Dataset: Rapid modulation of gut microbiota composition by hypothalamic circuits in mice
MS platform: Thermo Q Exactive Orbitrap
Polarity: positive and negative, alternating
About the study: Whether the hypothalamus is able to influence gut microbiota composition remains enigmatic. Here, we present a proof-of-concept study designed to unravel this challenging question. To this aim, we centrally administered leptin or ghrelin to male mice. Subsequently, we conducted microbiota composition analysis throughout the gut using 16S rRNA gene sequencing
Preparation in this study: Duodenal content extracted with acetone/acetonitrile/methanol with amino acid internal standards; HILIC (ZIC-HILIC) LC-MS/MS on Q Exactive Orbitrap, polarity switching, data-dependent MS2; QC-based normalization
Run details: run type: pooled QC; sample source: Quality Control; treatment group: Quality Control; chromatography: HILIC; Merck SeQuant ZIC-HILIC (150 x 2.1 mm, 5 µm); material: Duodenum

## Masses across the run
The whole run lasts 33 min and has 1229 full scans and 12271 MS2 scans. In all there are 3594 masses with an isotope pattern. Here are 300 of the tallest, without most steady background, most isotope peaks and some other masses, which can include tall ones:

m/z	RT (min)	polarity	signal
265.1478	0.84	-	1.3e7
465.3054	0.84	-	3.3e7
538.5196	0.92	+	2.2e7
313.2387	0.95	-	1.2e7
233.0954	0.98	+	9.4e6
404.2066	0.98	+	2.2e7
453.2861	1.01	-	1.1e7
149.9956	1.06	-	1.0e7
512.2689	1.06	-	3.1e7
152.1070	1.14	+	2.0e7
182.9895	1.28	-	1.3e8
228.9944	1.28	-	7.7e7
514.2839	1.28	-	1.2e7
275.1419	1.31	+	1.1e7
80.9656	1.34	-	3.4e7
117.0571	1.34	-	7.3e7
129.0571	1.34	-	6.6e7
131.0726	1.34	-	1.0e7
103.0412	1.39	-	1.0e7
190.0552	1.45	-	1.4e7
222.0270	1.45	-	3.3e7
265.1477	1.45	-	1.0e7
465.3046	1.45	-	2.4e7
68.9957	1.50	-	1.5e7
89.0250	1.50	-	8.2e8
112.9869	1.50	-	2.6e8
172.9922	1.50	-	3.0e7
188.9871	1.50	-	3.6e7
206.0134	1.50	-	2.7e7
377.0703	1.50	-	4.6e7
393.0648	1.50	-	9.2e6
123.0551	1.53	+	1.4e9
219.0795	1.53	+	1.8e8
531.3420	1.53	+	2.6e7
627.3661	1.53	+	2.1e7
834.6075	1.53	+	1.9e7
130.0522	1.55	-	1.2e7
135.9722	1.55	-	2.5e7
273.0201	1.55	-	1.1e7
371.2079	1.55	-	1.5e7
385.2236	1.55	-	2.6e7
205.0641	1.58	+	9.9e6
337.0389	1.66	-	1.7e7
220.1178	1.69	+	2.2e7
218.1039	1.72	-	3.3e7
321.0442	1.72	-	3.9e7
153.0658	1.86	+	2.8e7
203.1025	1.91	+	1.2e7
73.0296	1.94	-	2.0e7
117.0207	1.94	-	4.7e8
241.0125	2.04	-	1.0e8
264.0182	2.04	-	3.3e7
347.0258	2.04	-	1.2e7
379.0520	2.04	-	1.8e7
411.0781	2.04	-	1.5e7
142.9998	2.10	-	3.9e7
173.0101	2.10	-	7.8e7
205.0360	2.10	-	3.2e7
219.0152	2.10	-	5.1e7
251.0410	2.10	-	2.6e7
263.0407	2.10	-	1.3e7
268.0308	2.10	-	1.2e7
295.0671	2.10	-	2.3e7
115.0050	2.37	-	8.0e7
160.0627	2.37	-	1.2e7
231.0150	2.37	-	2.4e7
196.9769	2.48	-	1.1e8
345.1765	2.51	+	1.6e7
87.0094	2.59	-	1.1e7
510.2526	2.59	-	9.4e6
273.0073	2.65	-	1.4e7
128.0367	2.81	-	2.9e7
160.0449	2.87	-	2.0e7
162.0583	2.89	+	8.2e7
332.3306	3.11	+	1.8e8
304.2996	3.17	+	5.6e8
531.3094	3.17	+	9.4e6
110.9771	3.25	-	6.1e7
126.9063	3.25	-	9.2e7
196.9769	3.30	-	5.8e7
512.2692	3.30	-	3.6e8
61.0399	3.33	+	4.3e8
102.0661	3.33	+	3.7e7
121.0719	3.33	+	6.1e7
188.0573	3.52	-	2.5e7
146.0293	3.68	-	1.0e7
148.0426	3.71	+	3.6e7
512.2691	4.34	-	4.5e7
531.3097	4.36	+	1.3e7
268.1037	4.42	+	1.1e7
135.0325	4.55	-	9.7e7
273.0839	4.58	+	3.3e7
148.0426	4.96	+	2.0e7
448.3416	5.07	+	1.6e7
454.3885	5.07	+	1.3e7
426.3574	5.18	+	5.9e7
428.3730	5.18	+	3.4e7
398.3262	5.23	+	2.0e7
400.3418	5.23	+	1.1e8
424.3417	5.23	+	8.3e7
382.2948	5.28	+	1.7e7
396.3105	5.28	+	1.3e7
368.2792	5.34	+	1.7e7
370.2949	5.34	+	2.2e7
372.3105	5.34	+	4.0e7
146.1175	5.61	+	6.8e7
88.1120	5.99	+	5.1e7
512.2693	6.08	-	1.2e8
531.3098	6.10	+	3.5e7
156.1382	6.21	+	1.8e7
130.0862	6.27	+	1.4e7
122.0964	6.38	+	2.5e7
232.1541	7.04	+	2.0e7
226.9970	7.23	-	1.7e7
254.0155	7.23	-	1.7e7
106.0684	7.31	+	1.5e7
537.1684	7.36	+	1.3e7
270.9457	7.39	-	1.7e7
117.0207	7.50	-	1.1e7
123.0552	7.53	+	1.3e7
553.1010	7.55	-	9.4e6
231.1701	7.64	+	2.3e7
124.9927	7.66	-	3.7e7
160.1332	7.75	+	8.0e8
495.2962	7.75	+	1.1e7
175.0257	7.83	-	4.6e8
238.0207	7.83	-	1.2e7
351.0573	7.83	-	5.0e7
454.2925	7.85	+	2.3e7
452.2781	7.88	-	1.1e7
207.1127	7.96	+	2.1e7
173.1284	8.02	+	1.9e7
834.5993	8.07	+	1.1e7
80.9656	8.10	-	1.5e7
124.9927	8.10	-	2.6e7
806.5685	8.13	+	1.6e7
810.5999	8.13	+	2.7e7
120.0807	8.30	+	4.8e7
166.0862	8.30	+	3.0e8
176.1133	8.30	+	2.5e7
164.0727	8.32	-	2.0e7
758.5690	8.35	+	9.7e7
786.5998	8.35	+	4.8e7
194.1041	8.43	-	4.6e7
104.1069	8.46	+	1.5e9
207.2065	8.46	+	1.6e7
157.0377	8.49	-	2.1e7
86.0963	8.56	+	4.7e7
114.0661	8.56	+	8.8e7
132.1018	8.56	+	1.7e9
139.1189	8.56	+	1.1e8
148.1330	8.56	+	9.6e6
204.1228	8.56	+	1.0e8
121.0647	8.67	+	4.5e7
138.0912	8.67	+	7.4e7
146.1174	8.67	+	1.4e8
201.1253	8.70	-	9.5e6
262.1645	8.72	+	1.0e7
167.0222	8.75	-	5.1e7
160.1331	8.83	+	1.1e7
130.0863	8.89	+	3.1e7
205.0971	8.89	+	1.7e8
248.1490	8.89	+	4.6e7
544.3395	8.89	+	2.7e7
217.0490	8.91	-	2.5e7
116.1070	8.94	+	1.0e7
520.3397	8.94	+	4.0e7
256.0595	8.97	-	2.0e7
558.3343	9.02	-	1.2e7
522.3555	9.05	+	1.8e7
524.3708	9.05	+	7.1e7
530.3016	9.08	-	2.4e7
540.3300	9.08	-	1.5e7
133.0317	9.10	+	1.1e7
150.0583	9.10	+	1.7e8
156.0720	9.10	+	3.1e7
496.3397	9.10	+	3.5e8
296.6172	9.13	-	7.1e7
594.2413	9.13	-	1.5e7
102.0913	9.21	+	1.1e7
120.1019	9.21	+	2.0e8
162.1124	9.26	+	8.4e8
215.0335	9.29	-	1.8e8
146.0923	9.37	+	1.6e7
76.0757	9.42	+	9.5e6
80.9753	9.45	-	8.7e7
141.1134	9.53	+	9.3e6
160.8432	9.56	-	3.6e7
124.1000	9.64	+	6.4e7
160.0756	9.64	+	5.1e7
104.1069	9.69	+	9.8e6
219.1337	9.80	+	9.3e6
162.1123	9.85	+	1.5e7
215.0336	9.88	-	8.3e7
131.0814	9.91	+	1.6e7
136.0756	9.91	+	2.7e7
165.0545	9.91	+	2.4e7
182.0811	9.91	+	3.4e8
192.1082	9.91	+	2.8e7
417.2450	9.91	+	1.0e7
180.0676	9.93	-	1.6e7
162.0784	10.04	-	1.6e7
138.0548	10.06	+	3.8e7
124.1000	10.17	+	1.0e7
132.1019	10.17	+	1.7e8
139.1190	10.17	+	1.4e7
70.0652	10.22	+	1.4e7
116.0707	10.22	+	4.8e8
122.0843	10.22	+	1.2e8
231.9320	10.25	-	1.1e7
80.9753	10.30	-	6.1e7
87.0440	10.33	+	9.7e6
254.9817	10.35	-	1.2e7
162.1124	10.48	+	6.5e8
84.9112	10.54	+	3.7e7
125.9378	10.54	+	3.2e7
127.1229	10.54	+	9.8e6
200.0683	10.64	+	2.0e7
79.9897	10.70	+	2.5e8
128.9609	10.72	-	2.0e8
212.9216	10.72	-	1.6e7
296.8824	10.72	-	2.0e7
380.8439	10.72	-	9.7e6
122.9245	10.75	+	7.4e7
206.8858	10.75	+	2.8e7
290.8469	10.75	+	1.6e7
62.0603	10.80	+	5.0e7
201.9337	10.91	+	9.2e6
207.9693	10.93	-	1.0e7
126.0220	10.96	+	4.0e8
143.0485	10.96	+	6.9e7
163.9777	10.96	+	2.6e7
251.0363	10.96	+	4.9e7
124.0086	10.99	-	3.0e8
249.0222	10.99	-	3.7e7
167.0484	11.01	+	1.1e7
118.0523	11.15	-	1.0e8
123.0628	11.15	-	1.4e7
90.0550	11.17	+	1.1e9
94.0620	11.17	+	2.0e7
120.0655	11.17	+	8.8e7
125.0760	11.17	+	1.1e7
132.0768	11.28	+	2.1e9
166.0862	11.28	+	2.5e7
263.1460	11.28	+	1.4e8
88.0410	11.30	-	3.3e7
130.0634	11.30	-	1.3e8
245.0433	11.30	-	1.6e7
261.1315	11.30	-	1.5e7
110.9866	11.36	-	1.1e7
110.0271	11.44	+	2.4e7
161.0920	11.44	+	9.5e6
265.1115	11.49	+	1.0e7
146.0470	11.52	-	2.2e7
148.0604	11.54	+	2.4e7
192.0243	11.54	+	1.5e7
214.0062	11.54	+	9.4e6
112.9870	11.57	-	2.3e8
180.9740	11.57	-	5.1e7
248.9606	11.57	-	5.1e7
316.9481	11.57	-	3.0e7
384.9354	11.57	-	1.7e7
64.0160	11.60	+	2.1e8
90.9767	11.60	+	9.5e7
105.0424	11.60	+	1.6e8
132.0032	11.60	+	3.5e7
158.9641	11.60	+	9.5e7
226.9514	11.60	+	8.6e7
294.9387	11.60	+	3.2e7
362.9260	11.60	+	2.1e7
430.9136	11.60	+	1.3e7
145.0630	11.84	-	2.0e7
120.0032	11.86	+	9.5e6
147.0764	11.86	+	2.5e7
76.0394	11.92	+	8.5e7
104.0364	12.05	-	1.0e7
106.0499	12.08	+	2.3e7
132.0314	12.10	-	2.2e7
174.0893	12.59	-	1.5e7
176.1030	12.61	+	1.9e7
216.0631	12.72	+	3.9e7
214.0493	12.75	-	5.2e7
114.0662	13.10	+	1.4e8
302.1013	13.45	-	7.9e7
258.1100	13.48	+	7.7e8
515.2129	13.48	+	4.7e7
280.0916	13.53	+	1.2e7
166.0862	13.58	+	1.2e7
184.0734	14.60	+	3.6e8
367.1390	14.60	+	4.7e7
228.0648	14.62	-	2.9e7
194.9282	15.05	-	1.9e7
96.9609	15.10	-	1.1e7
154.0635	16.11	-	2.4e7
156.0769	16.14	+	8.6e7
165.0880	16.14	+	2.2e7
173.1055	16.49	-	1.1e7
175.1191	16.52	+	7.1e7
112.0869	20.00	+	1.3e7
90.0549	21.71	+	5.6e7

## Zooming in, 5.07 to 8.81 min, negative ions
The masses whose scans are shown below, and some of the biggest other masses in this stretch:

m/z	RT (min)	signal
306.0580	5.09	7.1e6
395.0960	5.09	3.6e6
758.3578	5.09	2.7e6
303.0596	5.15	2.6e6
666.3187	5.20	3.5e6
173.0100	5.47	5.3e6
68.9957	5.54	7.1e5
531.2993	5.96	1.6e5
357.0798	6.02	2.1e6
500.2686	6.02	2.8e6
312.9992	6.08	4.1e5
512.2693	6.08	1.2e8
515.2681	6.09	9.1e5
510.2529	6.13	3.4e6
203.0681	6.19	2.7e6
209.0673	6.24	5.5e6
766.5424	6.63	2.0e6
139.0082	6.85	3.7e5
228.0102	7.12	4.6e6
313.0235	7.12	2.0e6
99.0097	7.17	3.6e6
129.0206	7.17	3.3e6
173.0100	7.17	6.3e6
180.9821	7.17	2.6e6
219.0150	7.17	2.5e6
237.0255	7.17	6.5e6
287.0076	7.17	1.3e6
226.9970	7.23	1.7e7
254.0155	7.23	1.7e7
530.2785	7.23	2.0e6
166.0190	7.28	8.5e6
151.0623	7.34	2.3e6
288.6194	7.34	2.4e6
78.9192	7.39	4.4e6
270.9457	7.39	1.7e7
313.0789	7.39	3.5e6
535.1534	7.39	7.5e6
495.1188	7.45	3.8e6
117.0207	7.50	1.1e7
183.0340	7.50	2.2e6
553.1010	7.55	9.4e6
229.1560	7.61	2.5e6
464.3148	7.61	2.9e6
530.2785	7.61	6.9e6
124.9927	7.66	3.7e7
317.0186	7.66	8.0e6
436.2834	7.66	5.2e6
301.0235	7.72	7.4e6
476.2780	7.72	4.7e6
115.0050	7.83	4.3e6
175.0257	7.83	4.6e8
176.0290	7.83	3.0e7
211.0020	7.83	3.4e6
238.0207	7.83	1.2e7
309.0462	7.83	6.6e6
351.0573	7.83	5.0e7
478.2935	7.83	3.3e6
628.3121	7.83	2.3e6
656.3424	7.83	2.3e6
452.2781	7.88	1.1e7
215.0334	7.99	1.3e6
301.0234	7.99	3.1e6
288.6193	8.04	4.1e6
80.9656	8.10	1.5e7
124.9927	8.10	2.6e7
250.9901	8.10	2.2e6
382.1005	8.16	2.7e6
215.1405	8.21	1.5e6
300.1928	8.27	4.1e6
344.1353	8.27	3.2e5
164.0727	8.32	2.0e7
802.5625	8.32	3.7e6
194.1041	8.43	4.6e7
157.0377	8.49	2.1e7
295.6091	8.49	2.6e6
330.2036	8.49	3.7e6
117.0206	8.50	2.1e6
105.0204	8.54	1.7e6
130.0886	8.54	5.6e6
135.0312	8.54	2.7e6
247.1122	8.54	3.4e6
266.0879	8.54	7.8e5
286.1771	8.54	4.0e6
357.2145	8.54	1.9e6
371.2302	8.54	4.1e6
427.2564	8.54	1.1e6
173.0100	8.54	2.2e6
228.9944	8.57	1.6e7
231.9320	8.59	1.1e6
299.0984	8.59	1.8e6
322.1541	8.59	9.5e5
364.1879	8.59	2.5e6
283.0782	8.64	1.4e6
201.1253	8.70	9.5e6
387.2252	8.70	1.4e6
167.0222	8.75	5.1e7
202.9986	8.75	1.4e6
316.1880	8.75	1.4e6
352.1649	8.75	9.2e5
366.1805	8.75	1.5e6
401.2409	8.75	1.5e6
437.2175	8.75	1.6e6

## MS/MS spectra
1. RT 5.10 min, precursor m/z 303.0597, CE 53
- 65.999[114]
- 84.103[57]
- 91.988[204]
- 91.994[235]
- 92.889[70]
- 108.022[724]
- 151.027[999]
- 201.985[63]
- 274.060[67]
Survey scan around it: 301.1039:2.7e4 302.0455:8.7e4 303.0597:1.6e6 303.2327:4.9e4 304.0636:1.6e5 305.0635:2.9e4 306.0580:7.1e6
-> The ion at 151.027 would be the monomer if this is a proton-bound dimer. Ranked ion formulas (unconfirmed): C7H16N2O9P- 0.15. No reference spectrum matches.

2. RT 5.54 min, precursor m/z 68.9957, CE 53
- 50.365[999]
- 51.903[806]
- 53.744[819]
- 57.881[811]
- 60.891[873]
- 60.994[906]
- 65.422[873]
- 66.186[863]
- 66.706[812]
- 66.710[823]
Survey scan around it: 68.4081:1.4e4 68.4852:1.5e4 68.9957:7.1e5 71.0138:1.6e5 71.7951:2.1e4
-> Reads as inorganic or metal-containing ion. Confidence 0.65.

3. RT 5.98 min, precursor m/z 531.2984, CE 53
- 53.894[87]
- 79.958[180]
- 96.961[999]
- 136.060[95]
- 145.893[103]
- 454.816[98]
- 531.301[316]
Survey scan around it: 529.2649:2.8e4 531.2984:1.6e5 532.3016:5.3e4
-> C27H47O8S-; most likely C27H48O8S as [M-H]-. No structure assigned. Confidence 0.76. Likely class: Steroids and steroid derivatives. This scan alone may not settle the call.
Peak assignments: 96.961 = HO4S- | 531.301 = C27H47O8S- precursor
Chance of each structure for C27H48O8S [M-H]-: 0.09 CC(C)C(O)CCC(C)C1CC(OS(=O)(=O)O)C2C3CC(O)C4(O)CC(O)CCC4(C)C3CCC12C | 0.06 5b-Cyprinol sulfate, CC(CCCC(CO)COS(=O)(=O)O)C1CCC2C3C(O)CC4CC(O)CCC4(C)C3CC(O)C12C | 0.03 CC(C)CCCC(C)C1C(OS(=O)(=O)O)C(O)C2C3CC(O)C4(O)CC(O)CCC4(C)C3CCC21C | 0.03 CC(CCCC(CO)COS(=O)(=O)O)C1CCC2C3C(O)CC4CC(O)CCC4(C)C3C(O)CC12C | 0.03 CC(C)C(CCC(C)C1CC(O)C2C3CC(O)C4(O)CC(O)CCC4(C)C3CCC12C)OS(=O)(=O)O | 0.76 none of these

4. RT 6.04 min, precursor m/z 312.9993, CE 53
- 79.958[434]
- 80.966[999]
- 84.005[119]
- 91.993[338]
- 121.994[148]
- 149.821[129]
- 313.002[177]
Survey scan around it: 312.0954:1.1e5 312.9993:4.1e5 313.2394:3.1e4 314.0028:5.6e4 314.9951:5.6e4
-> Reads as inorganic or metal-containing ion. This scan alone may not settle the call. Confidence 0.78.

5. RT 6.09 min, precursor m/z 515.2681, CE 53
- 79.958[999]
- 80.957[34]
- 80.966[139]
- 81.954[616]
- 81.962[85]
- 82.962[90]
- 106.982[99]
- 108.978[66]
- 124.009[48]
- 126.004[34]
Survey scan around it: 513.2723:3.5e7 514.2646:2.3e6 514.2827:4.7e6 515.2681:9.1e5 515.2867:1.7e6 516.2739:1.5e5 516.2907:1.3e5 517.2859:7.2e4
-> Tentative composition C26H43O8S-. Confidence 0.79. Likely class: Steroids and steroid derivatives. The spectrum may be mixed.
Peak assignments: 80.966 = HO3S-
Chance of each structure for C26H44O8S [M-H]-: 0.22 CC(CCC(=O)OCCS(=O)(=O)O)C1CCC2C3C(O)CC4CC(O)CCC4(C)C3CC(O)C12C | 0.03 CC(CCC(=O)OCCS(=O)(=O)O)C1CCC2C3C(O)C(O)C4CC(O)CCC4(C)C3CCC12C (in silico) | 0.75 none of these

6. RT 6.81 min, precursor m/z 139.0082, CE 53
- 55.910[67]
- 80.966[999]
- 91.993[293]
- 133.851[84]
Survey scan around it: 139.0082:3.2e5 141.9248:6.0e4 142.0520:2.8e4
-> Reads as inorganic or metal-containing ion. Confidence 0.65.

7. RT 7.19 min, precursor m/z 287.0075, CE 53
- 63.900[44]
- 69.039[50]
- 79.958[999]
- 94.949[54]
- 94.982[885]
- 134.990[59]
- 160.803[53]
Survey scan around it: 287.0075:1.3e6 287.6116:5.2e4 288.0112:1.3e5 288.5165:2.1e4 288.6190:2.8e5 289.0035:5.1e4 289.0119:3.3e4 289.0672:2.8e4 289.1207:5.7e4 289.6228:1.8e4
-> Reads as inorganic or metal-containing ion. Confidence 0.65.

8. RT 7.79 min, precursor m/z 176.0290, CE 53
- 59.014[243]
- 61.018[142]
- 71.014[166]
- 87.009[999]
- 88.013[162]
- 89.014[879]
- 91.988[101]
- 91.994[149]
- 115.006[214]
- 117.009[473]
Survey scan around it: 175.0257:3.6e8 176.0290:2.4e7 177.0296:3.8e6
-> No formula scored well. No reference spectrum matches.

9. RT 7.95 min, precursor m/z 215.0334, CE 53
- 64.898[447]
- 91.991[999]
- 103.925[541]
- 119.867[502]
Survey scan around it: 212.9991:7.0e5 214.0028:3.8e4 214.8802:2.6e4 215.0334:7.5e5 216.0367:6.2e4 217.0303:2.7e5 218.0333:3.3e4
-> Reads as inorganic or metal-containing ion. Confidence 0.65.

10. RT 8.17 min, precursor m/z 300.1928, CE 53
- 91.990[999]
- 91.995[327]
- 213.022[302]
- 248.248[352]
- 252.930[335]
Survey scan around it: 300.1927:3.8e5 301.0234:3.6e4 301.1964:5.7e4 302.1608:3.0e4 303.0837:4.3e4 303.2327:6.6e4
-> Composition C14H26N3O4-; not identified further. This scan alone may not settle the call. Some main peaks are unassigned, so the spectrum may be mixed.

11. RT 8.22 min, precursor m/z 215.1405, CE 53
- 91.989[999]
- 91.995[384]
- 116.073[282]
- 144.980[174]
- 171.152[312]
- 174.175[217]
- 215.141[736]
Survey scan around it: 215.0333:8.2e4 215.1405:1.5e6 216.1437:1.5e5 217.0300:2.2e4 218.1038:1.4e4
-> Tentative composition C10H19N2O3-. Some main peaks are unassigned, so the spectrum may be mixed.

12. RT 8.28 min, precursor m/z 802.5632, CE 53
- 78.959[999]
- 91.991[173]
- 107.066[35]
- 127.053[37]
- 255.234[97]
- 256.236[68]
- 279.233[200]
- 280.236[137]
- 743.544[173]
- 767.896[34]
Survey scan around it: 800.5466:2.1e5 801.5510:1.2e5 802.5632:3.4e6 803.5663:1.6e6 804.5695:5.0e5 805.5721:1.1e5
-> C43H81NO10P-; most likely C42H80NO8P as [M+HCOO]-. No structure assigned. Confidence 0.80. Likely class: Glycerophospholipids. This scan alone may not settle the call.
Peak assignments: 78.959 = O3P- | 255.234 = C16H31O2- | 279.233 = C18H31O2-

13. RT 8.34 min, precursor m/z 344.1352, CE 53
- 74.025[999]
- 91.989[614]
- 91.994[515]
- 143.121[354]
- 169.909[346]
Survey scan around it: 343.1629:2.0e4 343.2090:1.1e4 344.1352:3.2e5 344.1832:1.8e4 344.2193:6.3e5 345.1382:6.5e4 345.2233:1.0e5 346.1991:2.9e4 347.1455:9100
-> Composition C15H22NO8-; not identified further. This scan alone may not settle the call. Some main peaks are unassigned, so the spectrum may be mixed. The spectrum may be mixed.

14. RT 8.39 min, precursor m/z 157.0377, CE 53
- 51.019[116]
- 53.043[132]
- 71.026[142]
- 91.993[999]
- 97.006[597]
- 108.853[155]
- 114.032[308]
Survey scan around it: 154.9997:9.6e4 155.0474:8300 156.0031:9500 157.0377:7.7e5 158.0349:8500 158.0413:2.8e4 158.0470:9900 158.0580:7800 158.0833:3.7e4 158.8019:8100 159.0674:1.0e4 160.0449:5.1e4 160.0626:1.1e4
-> Tentative composition C4H5N4O3-. Some main peaks are unassigned, so the spectrum may be mixed.

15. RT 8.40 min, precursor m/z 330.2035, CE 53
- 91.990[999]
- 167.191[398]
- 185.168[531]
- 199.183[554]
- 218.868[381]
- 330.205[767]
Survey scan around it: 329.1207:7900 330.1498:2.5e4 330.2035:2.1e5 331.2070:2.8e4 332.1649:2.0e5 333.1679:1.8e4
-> Composition C15H28N3O5-; not identified further. This scan alone may not settle the call.

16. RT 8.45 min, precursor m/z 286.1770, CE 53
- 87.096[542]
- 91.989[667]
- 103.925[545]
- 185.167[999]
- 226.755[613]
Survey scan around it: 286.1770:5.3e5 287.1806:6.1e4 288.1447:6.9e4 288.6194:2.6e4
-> Composition C13H24N3O4-; not identified further. This scan alone may not settle the call. Some main peaks are unassigned, so the spectrum may be mixed.

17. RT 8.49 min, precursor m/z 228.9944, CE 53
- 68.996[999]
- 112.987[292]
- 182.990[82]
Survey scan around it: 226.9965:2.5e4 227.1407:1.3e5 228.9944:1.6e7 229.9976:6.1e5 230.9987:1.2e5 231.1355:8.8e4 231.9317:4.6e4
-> Tentative composition C4H3F6O4-. Confidence 0.84.
Peak assignments: 68.996 = CF3- | 182.990 = C3HF6O2-

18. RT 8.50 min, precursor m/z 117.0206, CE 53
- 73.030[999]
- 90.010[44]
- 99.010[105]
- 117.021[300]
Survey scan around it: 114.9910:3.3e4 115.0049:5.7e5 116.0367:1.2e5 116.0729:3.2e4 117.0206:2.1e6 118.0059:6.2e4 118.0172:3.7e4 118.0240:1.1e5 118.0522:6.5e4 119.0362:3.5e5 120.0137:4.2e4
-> Tentative composition C5HN4-. This ion alone may not settle the call.

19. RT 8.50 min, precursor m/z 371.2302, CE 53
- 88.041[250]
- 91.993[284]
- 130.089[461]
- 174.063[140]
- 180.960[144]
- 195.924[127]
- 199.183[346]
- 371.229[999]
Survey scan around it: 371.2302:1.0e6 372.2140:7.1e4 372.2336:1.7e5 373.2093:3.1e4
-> Tentative composition C17H31N4O5-. This scan alone may not settle the call.

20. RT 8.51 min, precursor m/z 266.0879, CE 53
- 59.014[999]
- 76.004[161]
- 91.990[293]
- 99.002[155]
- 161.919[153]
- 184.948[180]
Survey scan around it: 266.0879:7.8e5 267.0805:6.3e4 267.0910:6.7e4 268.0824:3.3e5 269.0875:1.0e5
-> Composition C9H16NO8-; not identified further. Confidence 0.98. Likely class: Organooxygen compounds. This scan alone may not settle the call.
Peak assignments: 59.014 = C2H3O2- | 76.004 = CH2NO3-

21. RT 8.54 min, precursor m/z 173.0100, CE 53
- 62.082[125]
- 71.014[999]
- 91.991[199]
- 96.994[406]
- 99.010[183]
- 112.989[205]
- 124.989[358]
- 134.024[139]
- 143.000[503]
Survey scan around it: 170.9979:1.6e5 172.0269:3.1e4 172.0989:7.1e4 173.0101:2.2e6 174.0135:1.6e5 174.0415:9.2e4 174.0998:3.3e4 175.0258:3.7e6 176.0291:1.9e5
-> Mass differences fit CH2O to 143.000, C2H4O2 to 112.989, C2H2O3 to 99.010. Fragments with one fitting formula: 71.014 C3H3O2-. No formula scored well. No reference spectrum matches.

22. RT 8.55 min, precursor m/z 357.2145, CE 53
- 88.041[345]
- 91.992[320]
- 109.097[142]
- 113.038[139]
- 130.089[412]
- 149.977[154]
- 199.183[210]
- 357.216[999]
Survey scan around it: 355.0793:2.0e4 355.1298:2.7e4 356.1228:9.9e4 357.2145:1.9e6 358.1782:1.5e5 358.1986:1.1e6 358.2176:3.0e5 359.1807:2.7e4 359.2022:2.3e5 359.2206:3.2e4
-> C16H29N4O5-; most likely C16H30N4O5 as [M-H]-. No structure assigned.

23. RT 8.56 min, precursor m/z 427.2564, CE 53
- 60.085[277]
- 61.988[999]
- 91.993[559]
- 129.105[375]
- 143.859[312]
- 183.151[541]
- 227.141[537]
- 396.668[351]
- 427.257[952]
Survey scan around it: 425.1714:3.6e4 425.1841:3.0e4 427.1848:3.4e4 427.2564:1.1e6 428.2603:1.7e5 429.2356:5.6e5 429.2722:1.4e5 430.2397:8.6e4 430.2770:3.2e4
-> Composition C20H35N4O6-; not identified further. This scan alone may not settle the call. Confidence 0.97.
Peak assignments: 183.151 = C10H19N2O- | 227.141 = C11H19N2O3- | 427.257 = C20H35N4O6- precursor

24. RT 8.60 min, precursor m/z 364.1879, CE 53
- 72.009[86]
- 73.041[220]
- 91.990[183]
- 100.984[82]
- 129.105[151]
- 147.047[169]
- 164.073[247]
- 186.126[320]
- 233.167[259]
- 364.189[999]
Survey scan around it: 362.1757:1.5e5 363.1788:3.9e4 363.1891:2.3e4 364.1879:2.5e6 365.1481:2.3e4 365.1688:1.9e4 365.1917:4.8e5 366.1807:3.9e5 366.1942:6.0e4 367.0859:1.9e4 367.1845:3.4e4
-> C18H26N3O5-; most likely C18H27N3O5 as [M-H]-. No structure assigned. Confidence 0.98. Likely class: Polypeptides.
Peak assignments: 72.009 = C2H2NO2- | 73.041 = C2H5N2O- | 164.073 = C9H10NO2- | 233.167 = C14H21N2O- | 364.189 = C18H26N3O5- precursor
Chance of each structure for C18H27N3O5 [M-H]-: 0.17 Ser-Leu-Phe, CC(C)CC(NC(=O)C(N)CO)C(=O)NC(Cc1ccccc1)C(=O)O | 0.08 Ser-Ile-Phe, CCC(C)C(NC(=O)C(N)CO)C(=O)NC(Cc1ccccc1)C(=O)O | 0.75 none of these

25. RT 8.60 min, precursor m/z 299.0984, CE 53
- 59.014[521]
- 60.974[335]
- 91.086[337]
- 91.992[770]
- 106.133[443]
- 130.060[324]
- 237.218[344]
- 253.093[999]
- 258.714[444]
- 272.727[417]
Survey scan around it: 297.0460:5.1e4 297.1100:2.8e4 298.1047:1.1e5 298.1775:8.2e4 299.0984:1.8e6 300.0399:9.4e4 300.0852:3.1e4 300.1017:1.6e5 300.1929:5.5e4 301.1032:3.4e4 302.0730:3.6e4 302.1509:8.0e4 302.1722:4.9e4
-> Composition C10H19O10-; not identified further. Some main peaks are unassigned, so the spectrum may be mixed.

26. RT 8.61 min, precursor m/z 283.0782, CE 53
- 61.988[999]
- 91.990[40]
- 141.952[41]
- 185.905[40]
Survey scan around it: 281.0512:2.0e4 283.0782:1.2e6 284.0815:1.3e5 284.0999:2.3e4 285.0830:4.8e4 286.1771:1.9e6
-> Tentative composition C8H15N2O9-. This scan alone may not settle the call. Confidence 0.77.

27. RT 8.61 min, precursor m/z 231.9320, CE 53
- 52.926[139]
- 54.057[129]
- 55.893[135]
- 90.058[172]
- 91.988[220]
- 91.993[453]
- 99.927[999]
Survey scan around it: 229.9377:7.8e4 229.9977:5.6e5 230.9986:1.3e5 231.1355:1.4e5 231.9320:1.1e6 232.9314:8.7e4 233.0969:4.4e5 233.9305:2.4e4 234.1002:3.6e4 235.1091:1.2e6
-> Reads as inorganic or metal-containing ion. This scan alone may not settle the call. Confidence 0.78.

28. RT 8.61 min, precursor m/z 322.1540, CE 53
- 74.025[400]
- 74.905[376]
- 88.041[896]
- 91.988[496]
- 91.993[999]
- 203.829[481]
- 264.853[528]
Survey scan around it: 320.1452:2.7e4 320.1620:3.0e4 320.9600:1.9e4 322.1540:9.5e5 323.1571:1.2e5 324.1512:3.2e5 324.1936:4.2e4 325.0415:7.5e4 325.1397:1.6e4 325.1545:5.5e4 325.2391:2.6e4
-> Tentative composition C13H25ClN3O4-. This ion alone may not settle the call. Some main peaks are unassigned, so the spectrum may be mixed.

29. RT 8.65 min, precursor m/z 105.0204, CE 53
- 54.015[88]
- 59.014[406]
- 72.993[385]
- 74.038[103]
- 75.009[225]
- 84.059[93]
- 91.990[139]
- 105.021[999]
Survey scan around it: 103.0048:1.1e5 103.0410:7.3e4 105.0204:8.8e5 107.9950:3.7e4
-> Mass differences fit CH2O to 75.009, CH4O to 72.993. Fragments with one fitting formula: 75.009 C2H3O3-, 72.993 C2HO3-, 59.014 C2H3O2-. No formula scored well. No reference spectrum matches.

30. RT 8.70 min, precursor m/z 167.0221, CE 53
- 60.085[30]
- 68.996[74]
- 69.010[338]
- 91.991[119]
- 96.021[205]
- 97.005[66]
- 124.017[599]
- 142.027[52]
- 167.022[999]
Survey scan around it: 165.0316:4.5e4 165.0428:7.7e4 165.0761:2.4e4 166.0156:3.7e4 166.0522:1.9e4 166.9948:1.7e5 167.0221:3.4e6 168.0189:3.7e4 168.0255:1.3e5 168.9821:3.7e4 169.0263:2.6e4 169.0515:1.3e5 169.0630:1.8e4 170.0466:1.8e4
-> Mass differences fit HNCO to 124.017, C2H5NO2 to 91.991. Fragments with one fitting formula: 69.010 C2HN2O-. No formula scored well. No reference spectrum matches.

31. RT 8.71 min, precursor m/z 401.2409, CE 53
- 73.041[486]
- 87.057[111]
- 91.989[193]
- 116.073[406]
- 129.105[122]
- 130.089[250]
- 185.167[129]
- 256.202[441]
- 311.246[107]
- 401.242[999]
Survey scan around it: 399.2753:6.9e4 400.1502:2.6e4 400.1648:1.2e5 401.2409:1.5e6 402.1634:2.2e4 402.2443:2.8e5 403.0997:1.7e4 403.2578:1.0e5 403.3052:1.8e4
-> C18H33N4O6-; most likely C18H34N4O6 as [M-H]-. No structure assigned.

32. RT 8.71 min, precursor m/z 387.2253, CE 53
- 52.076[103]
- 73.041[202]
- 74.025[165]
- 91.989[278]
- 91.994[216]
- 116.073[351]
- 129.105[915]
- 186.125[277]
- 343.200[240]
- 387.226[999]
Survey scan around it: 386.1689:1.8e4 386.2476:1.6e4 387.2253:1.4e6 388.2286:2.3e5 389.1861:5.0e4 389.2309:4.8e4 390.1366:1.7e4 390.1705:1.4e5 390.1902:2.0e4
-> C17H31N4O6-; most likely C17H32N4O6 as [M-H]-. No structure assigned.

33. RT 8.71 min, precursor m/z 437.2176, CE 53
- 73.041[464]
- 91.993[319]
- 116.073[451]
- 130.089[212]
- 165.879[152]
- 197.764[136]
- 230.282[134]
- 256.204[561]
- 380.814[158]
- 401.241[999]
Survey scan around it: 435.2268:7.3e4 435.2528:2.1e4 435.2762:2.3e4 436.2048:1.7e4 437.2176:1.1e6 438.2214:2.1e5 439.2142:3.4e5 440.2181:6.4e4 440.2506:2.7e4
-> Elutes with scan 31, and together they fit one molecule, C18H34N4O6, as [M-H]- there and [M+Cl]- here. That would make the ion C18H34ClN4O6-.
Peak assignments: 73.041 = C2H5N2O- | 256.204 = C13H26N3O2- | 401.241 = C18H33N4O6-

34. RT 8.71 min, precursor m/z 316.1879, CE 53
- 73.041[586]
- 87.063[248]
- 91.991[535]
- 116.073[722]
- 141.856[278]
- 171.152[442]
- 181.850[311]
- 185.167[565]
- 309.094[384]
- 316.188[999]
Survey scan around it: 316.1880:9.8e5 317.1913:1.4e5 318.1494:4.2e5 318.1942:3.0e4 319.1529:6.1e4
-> C14H26N3O5-; most likely C14H27N3O5 as [M-H]-. No structure assigned.

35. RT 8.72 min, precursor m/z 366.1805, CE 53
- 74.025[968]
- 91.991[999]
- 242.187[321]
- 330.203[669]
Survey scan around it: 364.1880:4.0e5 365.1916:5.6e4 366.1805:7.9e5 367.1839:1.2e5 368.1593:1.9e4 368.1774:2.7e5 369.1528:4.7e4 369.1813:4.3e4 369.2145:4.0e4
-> C15H29ClN3O5-; most likely C15H29N3O5 as [M+Cl]-. No structure assigned. This scan alone may not settle the call. Confidence 0.90.
Peak assignments: 74.025 = C2H4NO2- | 91.991 = C2H3ClNO- | 242.187 = C12H24N3O2- | 330.203 = C15H28N3O5-
Chance of each structure for C15H29N3O5 [M+Cl]-: 0.09 Val-Leu-Thr, CC(C)CC(NC(=O)C(N)C(C)C)C(=O)NC(C(=O)O)C(C)O | 0.08 Val-Ile-Thr, CCC(C)C(NC(=O)C(N)C(C)C)C(=O)NC(C(=O)O)C(C)O | 0.83 none of these

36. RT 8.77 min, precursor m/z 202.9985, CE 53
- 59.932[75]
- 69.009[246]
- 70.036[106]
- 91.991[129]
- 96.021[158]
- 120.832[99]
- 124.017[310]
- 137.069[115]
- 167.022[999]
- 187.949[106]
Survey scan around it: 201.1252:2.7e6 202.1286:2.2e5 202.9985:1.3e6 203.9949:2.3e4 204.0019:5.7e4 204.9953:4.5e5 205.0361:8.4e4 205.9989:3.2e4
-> Mass differences fit HCl to 167.022. Fragments with one fitting formula: 69.009 C2HN2O-. No formula scored well. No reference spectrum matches.

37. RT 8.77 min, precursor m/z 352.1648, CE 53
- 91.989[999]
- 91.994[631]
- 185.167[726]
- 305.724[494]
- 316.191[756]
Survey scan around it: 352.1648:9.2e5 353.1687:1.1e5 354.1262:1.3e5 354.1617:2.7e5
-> Appears at about the same time as scan 34, and together they fit one molecule, C14H27N3O5, as [M-H]- there and [M+Cl]- here. That would make the ion C14H27ClN3O5-.

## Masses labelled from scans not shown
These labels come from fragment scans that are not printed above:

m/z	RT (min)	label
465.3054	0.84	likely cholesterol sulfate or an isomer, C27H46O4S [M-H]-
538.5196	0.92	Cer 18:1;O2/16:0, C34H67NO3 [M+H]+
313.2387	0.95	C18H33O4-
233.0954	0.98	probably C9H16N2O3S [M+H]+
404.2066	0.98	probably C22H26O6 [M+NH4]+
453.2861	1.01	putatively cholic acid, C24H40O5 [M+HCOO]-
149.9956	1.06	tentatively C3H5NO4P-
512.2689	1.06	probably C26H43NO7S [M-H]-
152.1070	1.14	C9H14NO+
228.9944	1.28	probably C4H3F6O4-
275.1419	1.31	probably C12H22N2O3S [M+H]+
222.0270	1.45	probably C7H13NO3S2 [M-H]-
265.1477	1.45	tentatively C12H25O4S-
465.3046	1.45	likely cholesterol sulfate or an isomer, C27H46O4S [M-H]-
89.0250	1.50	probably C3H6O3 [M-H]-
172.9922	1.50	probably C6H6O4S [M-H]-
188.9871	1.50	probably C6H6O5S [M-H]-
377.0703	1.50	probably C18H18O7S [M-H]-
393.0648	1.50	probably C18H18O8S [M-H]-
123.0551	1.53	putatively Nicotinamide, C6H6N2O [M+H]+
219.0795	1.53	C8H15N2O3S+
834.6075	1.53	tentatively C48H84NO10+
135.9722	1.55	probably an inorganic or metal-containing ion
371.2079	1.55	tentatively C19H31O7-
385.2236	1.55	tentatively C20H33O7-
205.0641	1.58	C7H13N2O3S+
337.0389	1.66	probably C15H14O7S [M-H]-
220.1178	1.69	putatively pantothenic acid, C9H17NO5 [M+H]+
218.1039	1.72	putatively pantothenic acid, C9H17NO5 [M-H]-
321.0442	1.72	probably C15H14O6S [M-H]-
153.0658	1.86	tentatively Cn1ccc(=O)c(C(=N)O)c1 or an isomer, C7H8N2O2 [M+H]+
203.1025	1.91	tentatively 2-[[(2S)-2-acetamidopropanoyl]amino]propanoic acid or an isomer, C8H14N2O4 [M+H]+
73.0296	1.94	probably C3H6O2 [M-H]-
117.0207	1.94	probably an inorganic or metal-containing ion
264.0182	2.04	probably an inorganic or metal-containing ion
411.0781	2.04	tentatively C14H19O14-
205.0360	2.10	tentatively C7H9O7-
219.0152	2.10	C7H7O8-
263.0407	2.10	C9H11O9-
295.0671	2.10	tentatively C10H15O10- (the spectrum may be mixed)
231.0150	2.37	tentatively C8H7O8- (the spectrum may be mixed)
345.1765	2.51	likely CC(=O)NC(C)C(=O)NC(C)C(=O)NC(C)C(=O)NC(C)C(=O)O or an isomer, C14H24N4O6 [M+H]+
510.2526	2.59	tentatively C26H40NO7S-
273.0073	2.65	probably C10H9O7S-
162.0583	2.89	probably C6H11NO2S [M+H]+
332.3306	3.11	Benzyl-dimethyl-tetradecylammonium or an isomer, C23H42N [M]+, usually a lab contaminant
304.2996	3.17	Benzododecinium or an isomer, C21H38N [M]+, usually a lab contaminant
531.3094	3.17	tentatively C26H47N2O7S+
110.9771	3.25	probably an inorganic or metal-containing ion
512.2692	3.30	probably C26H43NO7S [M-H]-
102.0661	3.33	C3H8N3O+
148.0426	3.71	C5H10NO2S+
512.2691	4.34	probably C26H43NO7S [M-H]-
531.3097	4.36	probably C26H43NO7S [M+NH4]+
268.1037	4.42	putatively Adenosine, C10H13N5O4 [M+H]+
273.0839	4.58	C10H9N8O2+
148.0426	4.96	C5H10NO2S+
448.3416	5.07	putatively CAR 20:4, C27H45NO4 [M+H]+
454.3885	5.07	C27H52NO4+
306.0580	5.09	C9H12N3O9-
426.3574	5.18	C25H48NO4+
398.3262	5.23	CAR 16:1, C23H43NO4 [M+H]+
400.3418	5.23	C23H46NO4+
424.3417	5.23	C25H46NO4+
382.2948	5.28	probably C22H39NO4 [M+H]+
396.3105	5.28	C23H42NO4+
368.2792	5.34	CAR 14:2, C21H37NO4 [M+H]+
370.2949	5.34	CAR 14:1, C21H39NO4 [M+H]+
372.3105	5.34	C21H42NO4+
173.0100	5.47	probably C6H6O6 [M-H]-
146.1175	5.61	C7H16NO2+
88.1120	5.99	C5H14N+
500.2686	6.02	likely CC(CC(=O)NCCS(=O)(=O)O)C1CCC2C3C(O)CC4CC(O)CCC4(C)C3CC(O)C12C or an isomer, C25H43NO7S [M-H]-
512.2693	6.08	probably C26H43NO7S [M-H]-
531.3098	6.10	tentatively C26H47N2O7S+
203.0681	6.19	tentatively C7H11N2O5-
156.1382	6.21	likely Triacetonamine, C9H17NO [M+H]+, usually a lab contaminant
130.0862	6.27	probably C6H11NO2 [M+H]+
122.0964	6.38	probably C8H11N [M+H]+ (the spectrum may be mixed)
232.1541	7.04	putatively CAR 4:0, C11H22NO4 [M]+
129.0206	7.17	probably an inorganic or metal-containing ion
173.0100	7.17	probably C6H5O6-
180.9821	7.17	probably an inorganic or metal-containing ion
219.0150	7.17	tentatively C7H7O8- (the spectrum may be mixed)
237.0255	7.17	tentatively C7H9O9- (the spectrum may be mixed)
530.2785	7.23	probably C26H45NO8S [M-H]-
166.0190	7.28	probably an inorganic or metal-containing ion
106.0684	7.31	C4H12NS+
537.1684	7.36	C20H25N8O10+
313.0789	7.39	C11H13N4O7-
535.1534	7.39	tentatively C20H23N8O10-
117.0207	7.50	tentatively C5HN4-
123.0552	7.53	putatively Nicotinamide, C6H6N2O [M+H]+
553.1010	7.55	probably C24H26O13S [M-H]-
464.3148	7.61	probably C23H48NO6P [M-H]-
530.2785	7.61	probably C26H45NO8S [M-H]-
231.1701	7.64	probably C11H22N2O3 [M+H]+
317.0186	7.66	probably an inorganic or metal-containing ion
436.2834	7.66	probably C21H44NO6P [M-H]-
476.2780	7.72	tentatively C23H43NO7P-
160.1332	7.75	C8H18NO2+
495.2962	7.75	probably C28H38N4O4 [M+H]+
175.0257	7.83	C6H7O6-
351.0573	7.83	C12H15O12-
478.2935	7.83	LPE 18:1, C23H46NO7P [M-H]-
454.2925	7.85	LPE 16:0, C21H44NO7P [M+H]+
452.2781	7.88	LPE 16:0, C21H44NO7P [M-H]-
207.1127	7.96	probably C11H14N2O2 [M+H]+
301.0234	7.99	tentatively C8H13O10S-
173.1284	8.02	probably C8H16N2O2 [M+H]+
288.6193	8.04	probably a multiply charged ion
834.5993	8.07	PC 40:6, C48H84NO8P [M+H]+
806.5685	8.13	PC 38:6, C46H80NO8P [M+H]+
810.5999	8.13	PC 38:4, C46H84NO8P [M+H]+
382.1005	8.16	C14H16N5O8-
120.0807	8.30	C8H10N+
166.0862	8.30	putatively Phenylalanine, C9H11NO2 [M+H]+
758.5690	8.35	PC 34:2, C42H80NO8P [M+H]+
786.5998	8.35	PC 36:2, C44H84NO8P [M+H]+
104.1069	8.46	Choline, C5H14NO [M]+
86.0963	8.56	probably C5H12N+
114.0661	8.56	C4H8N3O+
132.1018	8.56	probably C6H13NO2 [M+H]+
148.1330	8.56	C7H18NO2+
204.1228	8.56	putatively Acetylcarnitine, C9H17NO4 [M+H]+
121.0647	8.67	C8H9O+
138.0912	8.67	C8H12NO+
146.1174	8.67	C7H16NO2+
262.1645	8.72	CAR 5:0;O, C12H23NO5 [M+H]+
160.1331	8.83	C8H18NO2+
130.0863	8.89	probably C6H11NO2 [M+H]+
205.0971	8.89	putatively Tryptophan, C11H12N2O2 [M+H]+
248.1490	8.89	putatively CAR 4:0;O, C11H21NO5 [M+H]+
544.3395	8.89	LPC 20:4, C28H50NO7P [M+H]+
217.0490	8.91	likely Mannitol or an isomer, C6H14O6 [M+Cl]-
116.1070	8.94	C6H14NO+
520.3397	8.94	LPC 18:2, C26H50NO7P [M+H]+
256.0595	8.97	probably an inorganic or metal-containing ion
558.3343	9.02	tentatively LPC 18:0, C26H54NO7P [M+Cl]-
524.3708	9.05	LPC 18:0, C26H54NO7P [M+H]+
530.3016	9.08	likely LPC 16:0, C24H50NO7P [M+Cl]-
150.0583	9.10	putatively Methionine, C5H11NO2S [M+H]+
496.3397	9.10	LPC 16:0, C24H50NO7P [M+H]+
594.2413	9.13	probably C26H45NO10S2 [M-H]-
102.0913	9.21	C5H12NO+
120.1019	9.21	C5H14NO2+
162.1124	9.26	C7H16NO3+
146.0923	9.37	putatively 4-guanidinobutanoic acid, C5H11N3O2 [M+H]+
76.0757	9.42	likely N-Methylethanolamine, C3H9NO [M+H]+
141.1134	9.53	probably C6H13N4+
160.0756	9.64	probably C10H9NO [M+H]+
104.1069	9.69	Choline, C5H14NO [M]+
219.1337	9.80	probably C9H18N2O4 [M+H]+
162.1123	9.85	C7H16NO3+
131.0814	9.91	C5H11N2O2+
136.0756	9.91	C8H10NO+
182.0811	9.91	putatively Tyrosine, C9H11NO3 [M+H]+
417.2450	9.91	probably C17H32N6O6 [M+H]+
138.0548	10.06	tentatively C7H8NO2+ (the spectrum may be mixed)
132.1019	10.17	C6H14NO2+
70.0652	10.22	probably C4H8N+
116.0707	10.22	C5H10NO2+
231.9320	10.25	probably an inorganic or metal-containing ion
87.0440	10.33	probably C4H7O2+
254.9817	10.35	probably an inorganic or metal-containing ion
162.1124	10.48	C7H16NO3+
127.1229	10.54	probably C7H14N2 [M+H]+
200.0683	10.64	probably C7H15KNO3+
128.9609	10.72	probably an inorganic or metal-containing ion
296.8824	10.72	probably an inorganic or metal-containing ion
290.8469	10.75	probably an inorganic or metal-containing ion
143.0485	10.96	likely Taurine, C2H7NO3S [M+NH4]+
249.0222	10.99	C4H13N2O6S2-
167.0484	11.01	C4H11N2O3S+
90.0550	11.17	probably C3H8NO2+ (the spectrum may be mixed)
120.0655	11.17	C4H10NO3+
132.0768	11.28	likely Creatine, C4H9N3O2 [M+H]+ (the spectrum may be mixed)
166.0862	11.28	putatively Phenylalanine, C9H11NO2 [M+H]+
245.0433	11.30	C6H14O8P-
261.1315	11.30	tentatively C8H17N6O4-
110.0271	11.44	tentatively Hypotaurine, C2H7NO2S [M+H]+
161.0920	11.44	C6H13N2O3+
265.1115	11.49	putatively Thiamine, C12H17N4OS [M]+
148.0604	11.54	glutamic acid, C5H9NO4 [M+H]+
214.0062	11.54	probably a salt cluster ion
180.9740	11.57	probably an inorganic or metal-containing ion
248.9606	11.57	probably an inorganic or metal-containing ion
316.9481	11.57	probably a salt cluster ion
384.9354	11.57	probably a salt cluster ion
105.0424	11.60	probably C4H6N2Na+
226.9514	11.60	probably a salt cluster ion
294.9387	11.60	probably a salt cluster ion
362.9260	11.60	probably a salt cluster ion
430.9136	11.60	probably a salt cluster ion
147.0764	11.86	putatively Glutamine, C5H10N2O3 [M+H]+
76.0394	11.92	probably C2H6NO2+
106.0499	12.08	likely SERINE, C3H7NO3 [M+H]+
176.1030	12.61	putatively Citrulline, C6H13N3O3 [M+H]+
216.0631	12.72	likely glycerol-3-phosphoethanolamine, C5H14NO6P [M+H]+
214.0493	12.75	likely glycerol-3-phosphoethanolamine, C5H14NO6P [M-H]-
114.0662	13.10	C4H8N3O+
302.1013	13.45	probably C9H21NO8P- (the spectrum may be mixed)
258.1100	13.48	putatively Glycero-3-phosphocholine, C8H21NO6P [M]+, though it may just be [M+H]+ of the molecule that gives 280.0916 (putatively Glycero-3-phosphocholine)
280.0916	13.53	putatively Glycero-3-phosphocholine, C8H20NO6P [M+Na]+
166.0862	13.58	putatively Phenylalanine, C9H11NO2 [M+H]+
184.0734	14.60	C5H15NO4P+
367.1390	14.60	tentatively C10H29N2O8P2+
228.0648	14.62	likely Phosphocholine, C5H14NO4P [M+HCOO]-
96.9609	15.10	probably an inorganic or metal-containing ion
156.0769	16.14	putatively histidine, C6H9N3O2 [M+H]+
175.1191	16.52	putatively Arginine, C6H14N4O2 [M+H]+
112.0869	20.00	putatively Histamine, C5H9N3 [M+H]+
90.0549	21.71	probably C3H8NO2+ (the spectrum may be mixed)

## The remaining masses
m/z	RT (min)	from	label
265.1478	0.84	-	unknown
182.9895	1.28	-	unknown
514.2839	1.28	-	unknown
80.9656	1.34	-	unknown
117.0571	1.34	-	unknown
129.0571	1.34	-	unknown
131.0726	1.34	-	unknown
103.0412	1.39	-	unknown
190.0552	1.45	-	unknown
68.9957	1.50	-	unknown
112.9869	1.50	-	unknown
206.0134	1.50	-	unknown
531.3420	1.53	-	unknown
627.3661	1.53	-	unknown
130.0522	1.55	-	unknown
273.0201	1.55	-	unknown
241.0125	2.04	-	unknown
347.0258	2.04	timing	probably [2M-H]- of the molecule that gives 219.0152 (C6H6O6)
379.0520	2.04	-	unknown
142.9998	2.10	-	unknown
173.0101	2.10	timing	probably [M-H]- of the molecule that gives 219.0152 (C6H6O6)
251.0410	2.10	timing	probably [M+HCOO]- of the molecule that gives 205.0360 (tentatively C7H10O7)
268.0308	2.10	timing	probably [M+NO3]- of the molecule that gives 205.0360 (tentatively C7H10O7)
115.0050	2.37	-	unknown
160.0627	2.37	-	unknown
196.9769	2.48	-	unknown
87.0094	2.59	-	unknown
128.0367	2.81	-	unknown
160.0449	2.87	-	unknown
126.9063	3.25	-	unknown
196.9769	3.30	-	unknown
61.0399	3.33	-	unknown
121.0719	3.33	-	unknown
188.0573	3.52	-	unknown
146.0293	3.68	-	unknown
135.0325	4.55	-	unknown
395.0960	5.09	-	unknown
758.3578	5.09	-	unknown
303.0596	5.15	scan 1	unknown
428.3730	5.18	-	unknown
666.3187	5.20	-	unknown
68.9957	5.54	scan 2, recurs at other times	probably an inorganic or metal-containing ion (perhaps background, or a peak's tail)
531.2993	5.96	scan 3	probably C27H48O8S [M-H]-
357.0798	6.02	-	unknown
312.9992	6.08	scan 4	probably an inorganic or metal-containing ion
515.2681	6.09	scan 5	tentatively C26H43O8S- (the spectrum may be mixed)
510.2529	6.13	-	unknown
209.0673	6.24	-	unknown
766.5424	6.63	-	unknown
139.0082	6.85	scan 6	probably an inorganic or metal-containing ion
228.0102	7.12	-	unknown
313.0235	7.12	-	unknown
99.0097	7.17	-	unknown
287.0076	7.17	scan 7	probably an inorganic or metal-containing ion
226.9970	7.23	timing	probably [M+Cl]- of the molecule that gives 237.0255 (tentatively C6H8O7)
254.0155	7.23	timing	probably [M+NO3]- of the molecule that gives 237.0255 (tentatively C6H8O7)
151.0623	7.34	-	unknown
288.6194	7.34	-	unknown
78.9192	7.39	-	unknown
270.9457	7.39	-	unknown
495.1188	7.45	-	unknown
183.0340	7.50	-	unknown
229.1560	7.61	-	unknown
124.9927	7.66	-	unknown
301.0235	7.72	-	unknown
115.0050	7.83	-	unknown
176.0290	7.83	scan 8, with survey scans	probably an isotope peak of 175.0257
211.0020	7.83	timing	probably [M+Cl]- of the molecule that gives 175.0257 (C6H8O6)
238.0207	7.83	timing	probably [M+NO3]- of the molecule that gives 175.0257 (C6H8O6)
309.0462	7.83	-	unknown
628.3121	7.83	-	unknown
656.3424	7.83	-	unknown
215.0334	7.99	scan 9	probably an inorganic or metal-containing ion
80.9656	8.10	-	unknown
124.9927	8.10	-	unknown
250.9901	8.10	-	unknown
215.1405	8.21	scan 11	tentatively C10H19N2O3- (the spectrum may be mixed)
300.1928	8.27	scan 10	probably C14H26N3O4- (the spectrum may be mixed)
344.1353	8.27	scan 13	probably C15H22NO8- (the spectrum may be mixed)
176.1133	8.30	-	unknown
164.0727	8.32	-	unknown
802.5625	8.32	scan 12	probably C42H80NO8P [M+HCOO]-
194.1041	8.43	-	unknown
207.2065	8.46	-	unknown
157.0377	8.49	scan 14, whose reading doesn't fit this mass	unknown
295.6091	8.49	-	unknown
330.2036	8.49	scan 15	probably C15H28N3O5-
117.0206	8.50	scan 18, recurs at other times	tentatively C5HN4- (perhaps background, or a peak's tail)
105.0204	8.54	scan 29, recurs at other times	unknown (perhaps background, or a peak's tail)
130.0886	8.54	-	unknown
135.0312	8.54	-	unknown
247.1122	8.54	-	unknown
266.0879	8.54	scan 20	probably C9H16NO8-
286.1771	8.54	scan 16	probably C13H24N3O4- (the spectrum may be mixed)
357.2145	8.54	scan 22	probably C16H30N4O5 [M-H]-
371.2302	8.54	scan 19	tentatively C17H31N4O5-
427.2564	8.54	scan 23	probably C20H35N4O6-
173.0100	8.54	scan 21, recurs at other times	unknown (perhaps background, or a peak's tail)
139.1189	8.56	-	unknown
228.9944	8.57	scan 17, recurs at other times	tentatively C4H3F6O4- (perhaps background, or a peak's tail)
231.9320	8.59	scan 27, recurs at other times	probably an inorganic or metal-containing ion (perhaps background, or a peak's tail)
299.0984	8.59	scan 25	probably C10H19O10- (the spectrum may be mixed)
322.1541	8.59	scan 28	tentatively C13H25ClN3O4- (the spectrum may be mixed)
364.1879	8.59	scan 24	probably C18H27N3O5 [M-H]-
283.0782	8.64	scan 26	tentatively C8H15N2O9-
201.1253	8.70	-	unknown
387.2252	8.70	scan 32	probably C17H32N4O6 [M-H]-
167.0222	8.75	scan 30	unknown
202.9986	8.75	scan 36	unknown
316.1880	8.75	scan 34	probably C14H27N3O5 [M-H]-
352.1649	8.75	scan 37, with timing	probably [M+Cl]- of the molecule that gives 316.1880 (C14H27N3O5)
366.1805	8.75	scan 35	probably C15H29N3O5 [M+Cl]-
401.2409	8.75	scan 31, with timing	probably [M-H]- of the molecule that gives 437.2175 (C18H34N4O6)
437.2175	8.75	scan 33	probably C18H34N4O6 [M+Cl]-
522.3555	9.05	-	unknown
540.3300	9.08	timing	probably [M+HCOO]- of the molecule that gives 530.3016 (likely LPC 16:0)
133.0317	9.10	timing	probably [M+H-NH3]+ of the molecule that gives 150.0583 (putatively Methionine)
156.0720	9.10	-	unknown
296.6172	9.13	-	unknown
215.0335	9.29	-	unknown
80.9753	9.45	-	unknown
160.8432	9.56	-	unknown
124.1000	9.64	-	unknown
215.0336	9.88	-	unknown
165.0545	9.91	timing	probably [M+H-NH3]+ of the molecule that gives 182.0811 (putatively Tyrosine)
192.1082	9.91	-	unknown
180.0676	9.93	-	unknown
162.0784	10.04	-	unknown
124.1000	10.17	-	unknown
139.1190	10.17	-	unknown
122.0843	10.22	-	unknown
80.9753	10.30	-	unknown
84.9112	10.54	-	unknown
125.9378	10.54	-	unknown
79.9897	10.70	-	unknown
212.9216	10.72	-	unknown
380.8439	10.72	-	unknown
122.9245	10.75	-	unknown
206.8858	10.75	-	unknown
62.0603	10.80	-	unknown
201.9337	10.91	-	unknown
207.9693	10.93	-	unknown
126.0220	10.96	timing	probably [M+H]+ of the molecule that gives 143.0485 (likely Taurine)
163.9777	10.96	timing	probably [M+K]+ of the molecule that gives 143.0485 (likely Taurine)
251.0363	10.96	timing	probably [2M+H]+ of the molecule that gives 143.0485 (likely Taurine)
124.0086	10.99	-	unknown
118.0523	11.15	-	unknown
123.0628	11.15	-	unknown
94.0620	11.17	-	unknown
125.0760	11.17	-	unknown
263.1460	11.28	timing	probably [2M+H]+ of the molecule that gives 132.0768 (likely Creatine)
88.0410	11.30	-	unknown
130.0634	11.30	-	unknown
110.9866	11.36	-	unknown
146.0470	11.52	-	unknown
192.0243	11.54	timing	probably [M+2Na-H]+ of the molecule that gives 148.0604 (glutamic acid)
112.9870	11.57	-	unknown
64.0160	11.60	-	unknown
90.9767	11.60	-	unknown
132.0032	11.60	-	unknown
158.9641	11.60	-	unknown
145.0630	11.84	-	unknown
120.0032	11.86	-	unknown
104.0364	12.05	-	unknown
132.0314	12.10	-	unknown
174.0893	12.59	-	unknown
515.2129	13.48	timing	probably [2M+H]+ of the molecule that gives 280.0916 (putatively Glycero-3-phosphocholine)
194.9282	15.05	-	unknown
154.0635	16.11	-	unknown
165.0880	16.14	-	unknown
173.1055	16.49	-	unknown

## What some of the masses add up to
- At 2.10 min, 3 masses probably come from one molecule, C6H6O6: 219.0152 [M+HCOO]-, 173.0101 [M-H]- and 347.0258 [2M-H]-.
- At 2.10 min, 3 masses probably come from one molecule, C7H10O7: 205.0360 [M-H]-, 251.0410 [M+HCOO]- and 268.0308 [M+NO3]-.
- At 7.17 min, 3 masses probably come from one molecule, C6H8O7: 237.0255 [M+HCOO]-, 226.9970 [M+Cl]- and 254.0155 [M+NO3]-.
- At 7.83 min, 3 masses probably come from one molecule, C6H8O6: 175.0257 [M-H]-, 211.0020 [M+Cl]- and 238.0207 [M+NO3]-.
- At 8.75 min, 2 masses probably come from one molecule, C18H34N4O6: 437.2175 [M+Cl]- and 401.2409 [M-H]-.
- At 8.75 min, 2 masses probably come from one molecule, C14H27N3O5: 316.1880 [M-H]- and 352.1649 [M+Cl]-.
- At 9.08 min, 2 masses probably come from one molecule, likely LPC 16:0 (C24H50NO7P): 530.3016 [M+Cl]- and 540.3300 [M+HCOO]-.
- At 9.10 min, 2 masses probably come from one molecule, putatively Methionine (C5H11NO2S): 150.0583 [M+H]+ and 133.0317 [M+H-NH3]+.
- At 9.91 min, 2 masses probably come from one molecule, putatively Tyrosine (C9H11NO3): 182.0811 [M+H]+ and 165.0545 [M+H-NH3]+.
- At 10.96 min, 4 masses probably come from one molecule, likely Taurine (C2H7NO3S): 143.0485 [M+NH4]+, 126.0220 [M+H]+, 163.9777 [M+K]+ and 251.0363 [2M+H]+.
- At 11.28 min, 2 masses probably come from one molecule, likely Creatine (C4H9N3O2): 132.0768 [M+H]+ and 263.1460 [2M+H]+.
- At 11.54 min, 2 masses probably come from one molecule, glutamic acid (C5H9NO4): 148.0604 [M+H]+ and 192.0243 [M+2Na-H]+.
- At 13.53 min, 2 masses probably come from one molecule, putatively Glycero-3-phosphocholine (C8H20NO6P): 280.0916 [M+Na]+ and 515.2129 [2M+H]+.